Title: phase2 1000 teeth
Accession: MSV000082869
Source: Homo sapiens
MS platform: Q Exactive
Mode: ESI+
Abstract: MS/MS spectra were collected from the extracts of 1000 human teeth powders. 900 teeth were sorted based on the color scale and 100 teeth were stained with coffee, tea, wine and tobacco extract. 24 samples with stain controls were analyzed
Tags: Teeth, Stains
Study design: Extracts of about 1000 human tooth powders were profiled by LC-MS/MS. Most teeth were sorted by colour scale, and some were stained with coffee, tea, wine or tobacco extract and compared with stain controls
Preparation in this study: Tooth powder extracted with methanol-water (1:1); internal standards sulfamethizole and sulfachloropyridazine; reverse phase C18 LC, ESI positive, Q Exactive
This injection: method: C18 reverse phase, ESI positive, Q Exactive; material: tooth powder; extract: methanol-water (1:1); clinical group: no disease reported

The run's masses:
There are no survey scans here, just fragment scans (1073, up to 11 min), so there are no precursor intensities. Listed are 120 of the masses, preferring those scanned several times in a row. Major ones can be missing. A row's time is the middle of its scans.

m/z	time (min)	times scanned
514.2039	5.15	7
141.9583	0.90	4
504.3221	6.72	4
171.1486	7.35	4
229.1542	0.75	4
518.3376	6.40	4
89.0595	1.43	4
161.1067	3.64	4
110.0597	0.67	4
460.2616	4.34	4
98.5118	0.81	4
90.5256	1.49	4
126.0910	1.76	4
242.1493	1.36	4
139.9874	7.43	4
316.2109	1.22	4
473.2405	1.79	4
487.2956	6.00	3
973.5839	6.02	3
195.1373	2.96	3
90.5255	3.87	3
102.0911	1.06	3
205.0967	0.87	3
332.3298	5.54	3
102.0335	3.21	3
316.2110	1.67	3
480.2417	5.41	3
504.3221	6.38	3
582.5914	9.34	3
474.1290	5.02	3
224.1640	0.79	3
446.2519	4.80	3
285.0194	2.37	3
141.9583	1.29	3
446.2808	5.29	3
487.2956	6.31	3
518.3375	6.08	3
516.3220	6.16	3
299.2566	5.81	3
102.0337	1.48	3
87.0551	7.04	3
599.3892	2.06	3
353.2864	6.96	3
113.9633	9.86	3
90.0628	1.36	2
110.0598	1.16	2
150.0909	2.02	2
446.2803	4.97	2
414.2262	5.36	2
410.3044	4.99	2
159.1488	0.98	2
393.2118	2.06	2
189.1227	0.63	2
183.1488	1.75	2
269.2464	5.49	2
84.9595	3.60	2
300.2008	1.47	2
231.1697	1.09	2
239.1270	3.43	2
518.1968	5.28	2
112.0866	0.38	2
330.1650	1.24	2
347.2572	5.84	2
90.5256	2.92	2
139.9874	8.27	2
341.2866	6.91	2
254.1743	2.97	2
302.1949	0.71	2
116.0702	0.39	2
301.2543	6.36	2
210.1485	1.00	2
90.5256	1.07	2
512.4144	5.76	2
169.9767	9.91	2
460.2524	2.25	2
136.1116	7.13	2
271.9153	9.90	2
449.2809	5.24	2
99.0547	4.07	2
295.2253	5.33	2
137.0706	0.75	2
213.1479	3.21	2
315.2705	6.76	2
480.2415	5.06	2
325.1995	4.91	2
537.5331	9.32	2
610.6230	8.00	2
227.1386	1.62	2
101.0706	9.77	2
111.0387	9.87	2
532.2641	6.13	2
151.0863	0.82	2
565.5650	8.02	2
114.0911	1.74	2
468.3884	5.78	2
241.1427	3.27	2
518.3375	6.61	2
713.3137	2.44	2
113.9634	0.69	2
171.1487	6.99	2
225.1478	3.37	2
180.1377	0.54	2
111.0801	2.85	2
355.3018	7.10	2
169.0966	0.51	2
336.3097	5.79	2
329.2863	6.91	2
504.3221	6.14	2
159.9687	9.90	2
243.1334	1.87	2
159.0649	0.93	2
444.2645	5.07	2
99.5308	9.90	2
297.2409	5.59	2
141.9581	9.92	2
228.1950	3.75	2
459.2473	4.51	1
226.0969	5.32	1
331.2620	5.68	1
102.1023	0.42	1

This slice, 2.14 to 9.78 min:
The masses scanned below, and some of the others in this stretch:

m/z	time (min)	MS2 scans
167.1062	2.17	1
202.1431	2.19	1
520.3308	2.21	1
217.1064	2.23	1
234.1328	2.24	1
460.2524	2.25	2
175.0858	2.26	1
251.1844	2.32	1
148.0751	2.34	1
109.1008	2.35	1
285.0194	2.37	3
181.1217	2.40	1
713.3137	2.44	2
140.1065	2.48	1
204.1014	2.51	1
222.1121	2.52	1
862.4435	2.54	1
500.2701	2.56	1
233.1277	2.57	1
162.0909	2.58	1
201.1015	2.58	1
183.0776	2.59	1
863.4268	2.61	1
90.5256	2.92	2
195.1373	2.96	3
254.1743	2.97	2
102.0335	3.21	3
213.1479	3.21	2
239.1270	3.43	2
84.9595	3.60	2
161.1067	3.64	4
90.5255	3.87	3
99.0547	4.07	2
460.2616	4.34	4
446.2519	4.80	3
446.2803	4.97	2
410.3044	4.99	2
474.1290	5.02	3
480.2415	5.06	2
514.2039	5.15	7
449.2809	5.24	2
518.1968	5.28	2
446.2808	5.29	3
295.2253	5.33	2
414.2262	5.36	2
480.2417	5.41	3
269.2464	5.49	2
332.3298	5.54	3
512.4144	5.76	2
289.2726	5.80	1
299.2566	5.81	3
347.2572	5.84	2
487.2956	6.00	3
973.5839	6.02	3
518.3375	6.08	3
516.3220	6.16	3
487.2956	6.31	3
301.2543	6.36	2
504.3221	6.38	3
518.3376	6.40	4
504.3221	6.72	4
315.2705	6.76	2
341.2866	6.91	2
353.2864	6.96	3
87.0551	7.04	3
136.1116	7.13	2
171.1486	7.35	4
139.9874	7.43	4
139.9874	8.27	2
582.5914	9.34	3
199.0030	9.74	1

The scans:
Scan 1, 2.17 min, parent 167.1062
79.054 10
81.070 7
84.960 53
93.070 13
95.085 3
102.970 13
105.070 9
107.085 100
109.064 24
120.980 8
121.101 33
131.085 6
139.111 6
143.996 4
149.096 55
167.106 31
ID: Composition C10H15O2+; not identified further. Possibly formed in the source. Estimated probability 1.00.
Peak formulas, by exact mass: 167.106 C10H15O2+ precursor; 149.096 C10H13O+ (loss of H2O); 139.111 C9H15O+ (loss of CO); 131.085 C10H11+ (loss of 2 H2O); 121.101 C9H13+ (loss of CH2O2); 109.064 C7H9O+ (loss of C3H6O); 107.085 C8H11+ (loss of C2H4O2); 105.070 C8H9+ (loss of C2H6O2); 93.070 C7H9+ (loss of C3H6O2); 81.070 C6H9+ (loss of C4H6O2); 79.054 C6H7+ (loss of C4H8O2)

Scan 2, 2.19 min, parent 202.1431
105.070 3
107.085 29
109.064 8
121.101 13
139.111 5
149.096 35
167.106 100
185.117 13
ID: Likely formula C10H16O3 ([M+NH4]+, ion C10H20NO3+). Estimated probability 0.99.
Peak formulas, by exact mass: 185.117 C10H17O3+ (loss of NH3); 167.106 C10H15O2+ (loss of H2O + NH3); 149.096 C10H13O+ (loss of 2 H2O + NH3); 139.111 C9H15O+ (loss of CH5NO2); 121.101 C9H13+; 109.064 C7H9O+; 107.085 C8H11+
Possible structures for C10H16O3 [M+NH4]+ (probability): 17% CC(=O)CCCCC1CCC(=O)O1 (in silico); 3% CC(=O)CCC1CC(=O)OC1(C)C; 3% 6,6-dimethyl-5-(2-oxopropyl)oxan-2-one, CC(=O)CC1CCC(=O)OC1(C)C; 77% other

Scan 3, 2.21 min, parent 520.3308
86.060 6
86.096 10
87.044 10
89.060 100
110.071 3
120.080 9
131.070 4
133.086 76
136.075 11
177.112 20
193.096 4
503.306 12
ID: Composition C22H50NO12+; not identified further. Estimated probability 0.98.
Peak formulas, by exact mass: 503.306 C22H47O12+ (loss of NH3); 177.112 C8H17O4+; 133.086 C6H13O3+; 89.060 C4H9O2+; 87.044 C4H7O2+

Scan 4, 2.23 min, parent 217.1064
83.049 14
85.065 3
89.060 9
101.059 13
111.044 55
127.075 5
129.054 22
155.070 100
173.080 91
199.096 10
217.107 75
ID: Composition C10H17O5+; not identified further. Estimated probability 0.99.
Peak formulas, by exact mass: 217.107 C10H17O5+ precursor; 199.096 C10H15O4+ (loss of H2O); 173.080 C8H13O4+ (loss of C2H4O); 155.070 C8H11O3+ (loss of C2H6O2); 129.054 C6H9O3+ (loss of C4H8O2); 127.075 C7H11O2+ (loss of C3H6O3); 111.044 C6H7O2+; 101.059 C5H9O2+; 89.060 C4H9O2+; 83.049 C5H7O+

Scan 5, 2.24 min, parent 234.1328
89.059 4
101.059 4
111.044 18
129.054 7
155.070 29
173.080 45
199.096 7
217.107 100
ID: Composition C10H20NO5+; not identified further. Estimated probability 1.00.
Peak formulas, by exact mass: 217.107 C10H17O5+ (loss of NH3); 199.096 C10H15O4+ (loss of H2O + NH3); 173.080 C8H13O4+ (loss of C2H7NO); 155.070 C8H11O3+; 129.054 C6H9O3+; 111.044 C6H7O2+

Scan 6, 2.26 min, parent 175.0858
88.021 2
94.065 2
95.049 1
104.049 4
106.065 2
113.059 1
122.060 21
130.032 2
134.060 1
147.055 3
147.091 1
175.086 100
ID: Composition C10H11N2O+; not identified further. Estimated probability 0.99.
Peak formulas, by exact mass: 175.086 C10H11N2O+ precursor; 147.091 C9H11N2+ (loss of CO); 147.055 C8H7N2O+ (loss of C2H4); 122.060 C7H8NO+ (loss of C3H3N); 106.065 C7H8N+ (loss of C3H3NO); 104.049 C7H6N+ (loss of C3H5NO); 94.065 C6H8N+ (loss of C4H3NO)
Possible structures for C10H10N2O [M+H]+ (probability): 12% N-(2-cyanoethyl)-N-phenylformamide, N#CCCN(C=O)c1ccccc1; 88% other

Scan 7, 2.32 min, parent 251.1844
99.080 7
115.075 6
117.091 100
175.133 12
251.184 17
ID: Likely formula C12H26O5 ([M+H]+, ion C12H27O5+). Estimated probability 1.00.
Peak formulas, by exact mass: 251.184 C12H27O5+ precursor; 175.133 C9H19O3+ (loss of C3H8O2); 117.091 C6H13O2+; 115.075 C6H11O2+; 99.080 C6H11O+
Possible structures for C12H26O5 [M+H]+ (probability): 29% CC(O)COCC(C)OC(C)COCC(C)O; 18% Tetrapropylene glycol, CC(O)COC(C)COC(C)COC(C)CO; 17% CC(O)COC(C)COCC(C)OCC(C)O; 9% 1-[2-[2-(2-hydroxypropoxy)propoxy]propoxy]propan-2-ol, CC(O)COCC(C)OCC(C)OCC(C)O; 9% 3-[3-[3-(3-hydroxypropoxy)propoxy]propoxy]propan-1-ol, OCCCOCCCOCCCOCCCO; 18% other

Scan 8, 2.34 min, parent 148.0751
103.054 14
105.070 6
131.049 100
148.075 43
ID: Composition C9H10NO+; not identified further. Estimated probability 1.00. Class: Cinnamic acids and derivatives.
Peak formulas, by exact mass: 148.075 C9H10NO+ precursor; 131.049 C9H7O+ (loss of NH3); 105.070 C8H9+ (loss of HNCO); 103.054 C8H7+ (loss of CH3NO)

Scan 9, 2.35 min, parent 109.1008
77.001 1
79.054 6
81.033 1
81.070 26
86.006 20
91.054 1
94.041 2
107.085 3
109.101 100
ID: Composition C8H13+; not identified further. Estimated probability 1.00.
Peak formulas, by exact mass: 109.101 C8H13+ precursor; 81.070 C6H9+ (loss of C2H4); 79.054 C6H7+ (loss of C2H6)
Possible structures for C8H14O [M+H-H2O]+ (probability): 6% bicyclo[4.2.0]octan-1-ol, OC12CCCCC1CC2; 3% 1-prop-1-enylcyclopentan-1-ol, CC=CC1(O)CCCC1; 91% other

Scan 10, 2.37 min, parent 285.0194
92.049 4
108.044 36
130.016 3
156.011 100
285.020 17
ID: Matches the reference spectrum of Sulfachloropyridazine. Formula C10H9ClN4O2S, ion [M+H]+, structure Nc1ccc(S(=O)(=O)Nc2ccc(Cl)nn2)cc1.
Peak formulas, by exact mass: 285.020 C10H10ClN4O2S+ precursor; 156.011 C6H6NO2S+; 130.016 C4H5ClN3+; 108.044 C6H6NO+; 92.049 C6H6N+

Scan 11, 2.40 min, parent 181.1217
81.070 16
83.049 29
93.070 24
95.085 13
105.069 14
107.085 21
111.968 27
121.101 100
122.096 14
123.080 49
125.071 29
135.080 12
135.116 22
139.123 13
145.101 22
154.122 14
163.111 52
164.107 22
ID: Composition C11H17O2+; not identified further. Estimated probability 1.00.
Peak formulas, by exact mass: 163.111 C11H15O+ (loss of H2O); 145.101 C11H13+ (loss of 2 H2O); 135.116 C10H15+ (loss of CH2O2); 135.080 C9H11O+ (loss of C2H6O); 123.080 C8H11O+ (loss of C3H6O); 121.101 C9H13+ (loss of C2H4O2); 107.085 C8H11+ (loss of C3H6O2); 105.069 C8H9+ (loss of C3H8O2); 95.085 C7H11+ (loss of C4H6O2); 93.070 C7H9+ (loss of C4H8O2); 83.049 C5H7O+ (loss of C6H10O); 81.070 C6H9+

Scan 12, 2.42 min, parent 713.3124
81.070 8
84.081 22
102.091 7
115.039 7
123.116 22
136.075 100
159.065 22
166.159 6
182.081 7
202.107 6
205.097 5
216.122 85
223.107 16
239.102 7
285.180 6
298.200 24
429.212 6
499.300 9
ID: Likely formula C34H44N6O11 ([M+H]+, ion C34H45N6O11+). Estimated probability 0.90. Class: Polypeptides.
Peak formulas, by exact mass: 298.200 C16H28NO4+; 285.180 C14H25N2O4+; 239.102 C11H15N2O4+; 223.107 C11H15N2O3+; 216.122 C10H18NO4+; 205.097 C11H13N2O2+; 202.107 C9H16NO4+; 182.081 C9H12NO3+; 166.159 C11H20N+; 159.065 C7H11O4+; 136.075 C8H10NO+; 123.116 C9H15+; 115.039 C5H7O3+; 102.091 C5H12NO+; 84.081 C5H10N+; 81.070 C6H9+
Possible structures for C34H44N6O11 [M+H]+ (probability): 14% CC(C)CC(NC(=O)C1CCC(=O)N1)C(=O)NC(CO)C(=O)NC(Cc1ccc(O)cc1)C(=O)NCC(=O)NC(Cc1ccc(O)cc1)C(=O)O (in silico); 4% CCC(C)C(NC(=O)C1CCC(=O)N1)C(=O)NC(CO)C(=O)NC(Cc1ccc(O)cc1)C(=O)NCC(=O)NC(Cc1ccc(O)cc1)C(=O)O (in silico); 82% other

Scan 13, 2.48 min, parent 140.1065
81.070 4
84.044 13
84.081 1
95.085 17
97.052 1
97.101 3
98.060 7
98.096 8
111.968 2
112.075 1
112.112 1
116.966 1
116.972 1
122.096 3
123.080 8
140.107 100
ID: Composition C8H14NO+; not identified further. Estimated probability 0.98.
Peak formulas, by exact mass: 140.107 C8H14NO+ precursor; 123.080 C8H11O+ (loss of NH3); 122.096 C8H12N+ (loss of H2O); 112.112 C7H14N+ (loss of CO); 112.075 C6H10NO+ (loss of C2H4); 98.096 C6H12N+ (loss of C2H2O); 98.060 C5H8NO+ (loss of C3H6); 97.101 C7H13+ (loss of HNCO); 95.085 C7H11+ (loss of CH3NO); 84.081 C5H10N+ (loss of C3H4O); 84.044 C4H6NO+ (loss of C4H8); 81.070 C6H9+ (loss of C2H5NO)

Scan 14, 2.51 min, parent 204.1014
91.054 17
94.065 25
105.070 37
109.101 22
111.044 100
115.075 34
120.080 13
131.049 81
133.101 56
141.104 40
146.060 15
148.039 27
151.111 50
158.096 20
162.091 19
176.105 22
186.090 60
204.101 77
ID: Composition C12H14NO2+; not identified further. Estimated probability 1.00.
Peak formulas, by exact mass: 204.101 C12H14NO2+ precursor; 186.090 C12H12NO+ (loss of H2O); 162.091 C10H12NO+ (loss of C2H2O); 158.096 C11H12N+ (loss of CH2O2); 148.039 C8H6NO2+ (loss of C4H8); 146.060 C9H8NO+ (loss of C3H6O); 133.101 C10H13+ (loss of C2HNO2); 131.049 C9H7O+ (loss of C3H7NO); 120.080 C8H10N+ (loss of C4H4O2); 115.075 C6H11O2+ (loss of C6H3N); 111.044 C6H7O2+ (loss of C6H7N); 105.070 C8H9+ (loss of C4H5NO2); 94.065 C6H8N+; 91.054 C7H7+

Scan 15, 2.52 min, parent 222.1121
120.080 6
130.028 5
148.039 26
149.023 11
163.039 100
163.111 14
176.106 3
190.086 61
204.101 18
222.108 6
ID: Likely formula C12H15NO3 ([M+H]+, ion C12H16NO3+). Estimated probability 0.99.
Peak formulas, by exact mass: 204.101 C12H14NO2+ (loss of H2O); 190.086 C11H12NO2+ (loss of CH4O); 163.111 C11H15O+ (loss of CHNO2); 163.039 C9H7O3+ (loss of C3H9N); 149.023 C8H5O3+ (loss of C4H11N); 148.039 C8H6NO2+ (loss of C4H10O); 120.080 C8H10N+
Possible structures for C12H15NO3 [M+H]+ (probability): 49% methyl 2-(propylcarbamoyl)benzoate, CCCNC(=O)c1ccccc1C(=O)OC; 51% other

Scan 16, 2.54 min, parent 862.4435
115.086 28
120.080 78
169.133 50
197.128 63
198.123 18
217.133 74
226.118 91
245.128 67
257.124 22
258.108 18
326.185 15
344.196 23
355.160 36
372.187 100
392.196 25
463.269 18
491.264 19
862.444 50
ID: Likely formula C43H59N9O10 ([M+H]+, ion C43H60N9O10+). Estimated probability 0.94.
Peak formulas, by exact mass: 862.444 C43H60N9O10+ precursor; 392.196 C23H26N3O3+; 344.196 C19H26N3O3+; 326.185 C19H24N3O2+; 257.124 C10H17N4O4+; 245.128 C14H17N2O2+; 226.118 C10H16N3O3+; 217.133 C13H17N2O+; 198.123 C9H16N3O2+; 197.128 C10H17N2O2+; 169.133 C9H17N2O+; 120.080 C8H10N+; 115.086 C5H11N2O+
Possible structures for C43H59N9O10 [M+H]+ (probability): 21% CC(C)C(N)C(=O)N1CCCC1C(=O)NC(Cc1ccccc1)C(=O)NC(Cc1ccccc1)C(=O)N1CCCC1C(=O)NC(CCC(N)=O)C(=O)NC(CCC(N)=O)C(=O)O (in silico); 79% other

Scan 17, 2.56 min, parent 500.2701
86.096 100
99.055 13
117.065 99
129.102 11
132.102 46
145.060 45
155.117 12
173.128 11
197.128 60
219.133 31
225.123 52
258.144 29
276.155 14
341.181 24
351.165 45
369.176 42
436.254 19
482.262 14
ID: Likely formula C22H37N5O8 ([M+H]+, ion C22H38N5O8+). Estimated probability 0.99. Class: Polypeptides.
Peak formulas, by exact mass: 436.254 C21H34N5O5+ (loss of CH2O2 + H2O); 369.176 C16H25N4O6+; 351.165 C16H23N4O5+; 341.181 C15H25N4O5+; 276.155 C11H22N3O5+; 258.144 C11H20N3O4+; 225.123 C11H17N2O3+; 219.133 C9H19N2O4+; 197.128 C10H17N2O2+; 173.128 C8H17N2O2+; 155.117 C8H15N2O+; 145.060 C5H9N2O3+; 132.102 C6H14NO2+; 129.102 C6H13N2O+; 117.065 C4H9N2O2+; 99.055 C4H7N2O+; 86.096 C5H12N+

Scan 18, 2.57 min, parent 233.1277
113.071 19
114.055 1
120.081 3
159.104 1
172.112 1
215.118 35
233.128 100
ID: Likely formula C13H16N2O2 ([M+H]+, ion C13H17N2O2+). Estimated probability 0.73.
Peak formulas, by exact mass: 233.128 C13H17N2O2+ precursor; 215.118 C13H15N2O+ (loss of H2O); 172.112 C12H14N+ (loss of CH3NO2); 120.081 C8H10N+; 113.071 C5H9N2O+

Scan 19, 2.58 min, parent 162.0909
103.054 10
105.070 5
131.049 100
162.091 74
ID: Composition C10H12NO+; not identified further. Estimated probability 1.00.
Peak formulas, by exact mass: 162.091 C10H12NO+ precursor; 131.049 C9H7O+ (loss of CH5N); 105.070 C8H9+ (loss of C2H3NO); 103.054 C8H7+ (loss of C2H5NO)

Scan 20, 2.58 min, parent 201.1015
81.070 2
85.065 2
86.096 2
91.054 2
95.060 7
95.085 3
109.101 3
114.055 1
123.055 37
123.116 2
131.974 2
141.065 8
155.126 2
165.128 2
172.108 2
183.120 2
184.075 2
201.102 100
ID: Likely formula C12H12N2O ([M+H]+, ion C12H13N2O+). Estimated probability 0.98.
Peak formulas, by exact mass: 201.102 C12H13N2O+ precursor; 184.075 C12H10NO+ (loss of NH3); 123.055 C6H7N2O+ (loss of C6H6); 95.060 C5H7N2+; 91.054 C7H7+; 85.065 C5H9O+; 81.070 C6H9+
Possible structures for C12H12N2O [M+H]+ (probability): 14% 3-benzyl-5-methyl-1H-pyrazin-2-one, Cc1c[nH]c(=O)c(Cc2ccccc2)n1; 6% 5-benzyl-3-methyl-1H-pyridazin-6-one, Cc1cc(Cc2ccccc2)c(=O)[nH]n1; 80% other

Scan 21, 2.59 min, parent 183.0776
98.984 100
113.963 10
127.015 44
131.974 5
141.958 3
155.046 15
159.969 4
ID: C6H15O4P, seen as [M+H]+; assigned to Triethyl phosphate, CCOP(=O)(OCC)OCC. Estimated probability 0.97.
Peak formulas, by exact mass: 155.046 C4H12O4P+ (loss of C2H4); 127.015 C2H8O4P+ (loss of C4H8); 98.984 H4O4P+ (loss of C6H12)
Possible structures for C6H15O4P [M+H]+ (probability): 97% Triethyl phosphate, CCOP(=O)(OCC)OCC; 3% other

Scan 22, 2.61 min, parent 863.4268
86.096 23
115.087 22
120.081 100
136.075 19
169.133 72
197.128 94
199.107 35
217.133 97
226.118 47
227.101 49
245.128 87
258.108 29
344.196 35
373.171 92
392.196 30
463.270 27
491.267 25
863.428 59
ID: Likely formula C43H58N8O11 ([M+H]+, ion C43H59N8O11+). Estimated probability 0.97. Class: Peptidomimetics.
Peak formulas, by exact mass: 863.428 C43H59N8O11+ precursor; 392.196 C23H26N3O3+; 344.196 C19H26N3O3+; 258.108 C10H16N3O5+; 245.128 C14H17N2O2+; 227.101 C10H15N2O4+; 226.118 C10H16N3O3+; 217.133 C13H17N2O+; 199.107 C9H15N2O3+; 197.128 C10H17N2O2+; 169.133 C9H17N2O+; 136.075 C8H10NO+; 120.081 C8H10N+; 115.087 C5H11N2O+; 86.096 C5H12N+

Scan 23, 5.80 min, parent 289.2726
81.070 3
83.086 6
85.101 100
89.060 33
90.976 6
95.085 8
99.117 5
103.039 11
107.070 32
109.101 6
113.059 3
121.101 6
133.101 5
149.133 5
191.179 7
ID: Likely formula C17H36O3 ([M+H]+, ion C17H37O3+). Estimated probability 0.96.
Peak formulas, by exact mass: 191.179 C14H23+; 149.133 C11H17+; 121.101 C9H13+; 109.101 C8H13+; 107.070 C4H11O3+; 99.117 C7H15+; 95.085 C7H11+; 85.101 C6H13+; 83.086 C6H11+

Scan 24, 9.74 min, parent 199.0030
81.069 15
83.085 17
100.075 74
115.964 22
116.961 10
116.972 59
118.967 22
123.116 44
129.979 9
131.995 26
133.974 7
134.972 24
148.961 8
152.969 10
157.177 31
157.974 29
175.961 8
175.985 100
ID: No annotation.

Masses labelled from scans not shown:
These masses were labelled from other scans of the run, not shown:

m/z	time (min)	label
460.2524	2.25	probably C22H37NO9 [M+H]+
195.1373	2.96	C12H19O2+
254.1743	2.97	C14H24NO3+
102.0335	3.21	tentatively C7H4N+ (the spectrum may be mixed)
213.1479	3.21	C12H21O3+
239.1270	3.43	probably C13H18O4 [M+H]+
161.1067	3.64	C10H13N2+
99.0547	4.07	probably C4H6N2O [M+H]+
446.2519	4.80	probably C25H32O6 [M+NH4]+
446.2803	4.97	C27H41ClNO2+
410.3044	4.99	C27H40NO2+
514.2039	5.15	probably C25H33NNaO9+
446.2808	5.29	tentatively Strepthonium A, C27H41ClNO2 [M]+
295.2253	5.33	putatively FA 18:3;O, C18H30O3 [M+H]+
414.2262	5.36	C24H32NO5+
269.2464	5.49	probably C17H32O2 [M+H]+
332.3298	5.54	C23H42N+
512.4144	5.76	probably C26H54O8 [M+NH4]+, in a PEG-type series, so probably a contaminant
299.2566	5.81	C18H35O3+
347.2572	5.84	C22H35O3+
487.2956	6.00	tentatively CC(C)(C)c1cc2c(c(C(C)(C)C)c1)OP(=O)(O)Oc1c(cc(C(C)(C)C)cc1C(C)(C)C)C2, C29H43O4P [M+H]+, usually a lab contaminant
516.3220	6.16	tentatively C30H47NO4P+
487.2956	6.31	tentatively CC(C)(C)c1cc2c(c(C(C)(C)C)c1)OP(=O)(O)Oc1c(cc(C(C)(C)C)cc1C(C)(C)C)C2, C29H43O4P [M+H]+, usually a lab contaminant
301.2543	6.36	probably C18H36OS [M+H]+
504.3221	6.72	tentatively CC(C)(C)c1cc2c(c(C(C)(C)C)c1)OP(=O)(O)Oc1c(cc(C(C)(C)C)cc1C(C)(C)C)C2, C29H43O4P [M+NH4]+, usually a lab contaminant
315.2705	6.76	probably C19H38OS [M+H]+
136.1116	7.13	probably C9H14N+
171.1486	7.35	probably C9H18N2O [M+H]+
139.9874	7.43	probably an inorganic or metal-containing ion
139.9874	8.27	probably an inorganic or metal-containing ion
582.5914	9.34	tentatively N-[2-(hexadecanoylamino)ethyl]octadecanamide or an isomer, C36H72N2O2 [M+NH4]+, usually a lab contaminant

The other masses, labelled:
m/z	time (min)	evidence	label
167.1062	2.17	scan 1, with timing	probably [M+H-H2O]+ of the molecule that gives 202.1431 (C10H16O3)
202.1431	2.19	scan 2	probably C10H16O3 [M+NH4]+
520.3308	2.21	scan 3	C22H50NO12+
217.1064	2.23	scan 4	C10H17O5+
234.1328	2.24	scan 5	C10H20NO5+
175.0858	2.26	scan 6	C10H11N2O+
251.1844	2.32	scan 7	probably C12H26O5 [M+H]+
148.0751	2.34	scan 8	C9H10NO+
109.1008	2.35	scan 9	C8H13+
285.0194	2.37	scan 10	putatively Sulfachloropyridazine, C10H9ClN4O2S [M+H]+, often an added standard
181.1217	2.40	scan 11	C11H17O2+
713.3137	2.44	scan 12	probably C34H44N6O11 [M+H]+
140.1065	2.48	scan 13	C8H14NO+
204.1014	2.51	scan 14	C12H14NO2+
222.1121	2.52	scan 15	probably C12H15NO3 [M+H]+
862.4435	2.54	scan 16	probably C43H59N9O10 [M+H]+
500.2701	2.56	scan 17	probably C22H37N5O8 [M+H]+
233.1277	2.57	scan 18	probably C13H16N2O2 [M+H]+
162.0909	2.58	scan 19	C10H12NO+
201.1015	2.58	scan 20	probably C12H12N2O [M+H]+
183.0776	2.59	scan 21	Triethyl phosphate, C6H15O4P [M+H]+, usually a lab contaminant
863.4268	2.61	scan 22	probably C43H58N8O11 [M+H]+
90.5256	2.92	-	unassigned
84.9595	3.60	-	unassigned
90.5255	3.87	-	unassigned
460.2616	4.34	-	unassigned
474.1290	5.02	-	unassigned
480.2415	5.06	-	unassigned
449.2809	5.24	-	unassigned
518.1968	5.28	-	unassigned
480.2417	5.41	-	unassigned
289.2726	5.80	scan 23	probably C17H36O3 [M+H]+
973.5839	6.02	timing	probably [2M+H]+ of the molecule that gives 487.2956 (C29H43O4P), usually a lab contaminant
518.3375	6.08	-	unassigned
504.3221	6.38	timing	probably [M+NH4]+ of the molecule that gives 487.2956 (C29H43O4P), usually a lab contaminant
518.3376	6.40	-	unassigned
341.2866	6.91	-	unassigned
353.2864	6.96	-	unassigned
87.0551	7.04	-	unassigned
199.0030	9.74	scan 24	unassigned

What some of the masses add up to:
- At 2.19 min, 2 masses probably come from one molecule, C10H16O3: 202.1431 [M+NH4]+ and 167.1062 [M+H-H2O]+.
- At 6.00 min, 2 masses probably come from one molecule, tentatively CC(C)(C)c1cc2c(c(C(C)(C)C)c1)OP(=O)(O)Oc1c(cc(C(C)(C)C)cc1C(C)(C)C)C2 (C29H43O4P), usually a lab contaminant: 487.2956 [M+H]+ and 973.5839 [2M+H]+.
- At 6.31 min, 2 masses probably come from one molecule, tentatively CC(C)(C)c1cc2c(c(C(C)(C)C)c1)OP(=O)(O)Oc1c(cc(C(C)(C)C)cc1C(C)(C)C)C2 (C29H43O4P), usually a lab contaminant: 487.2956 [M+H]+ and 504.3221 [M+NH4]+.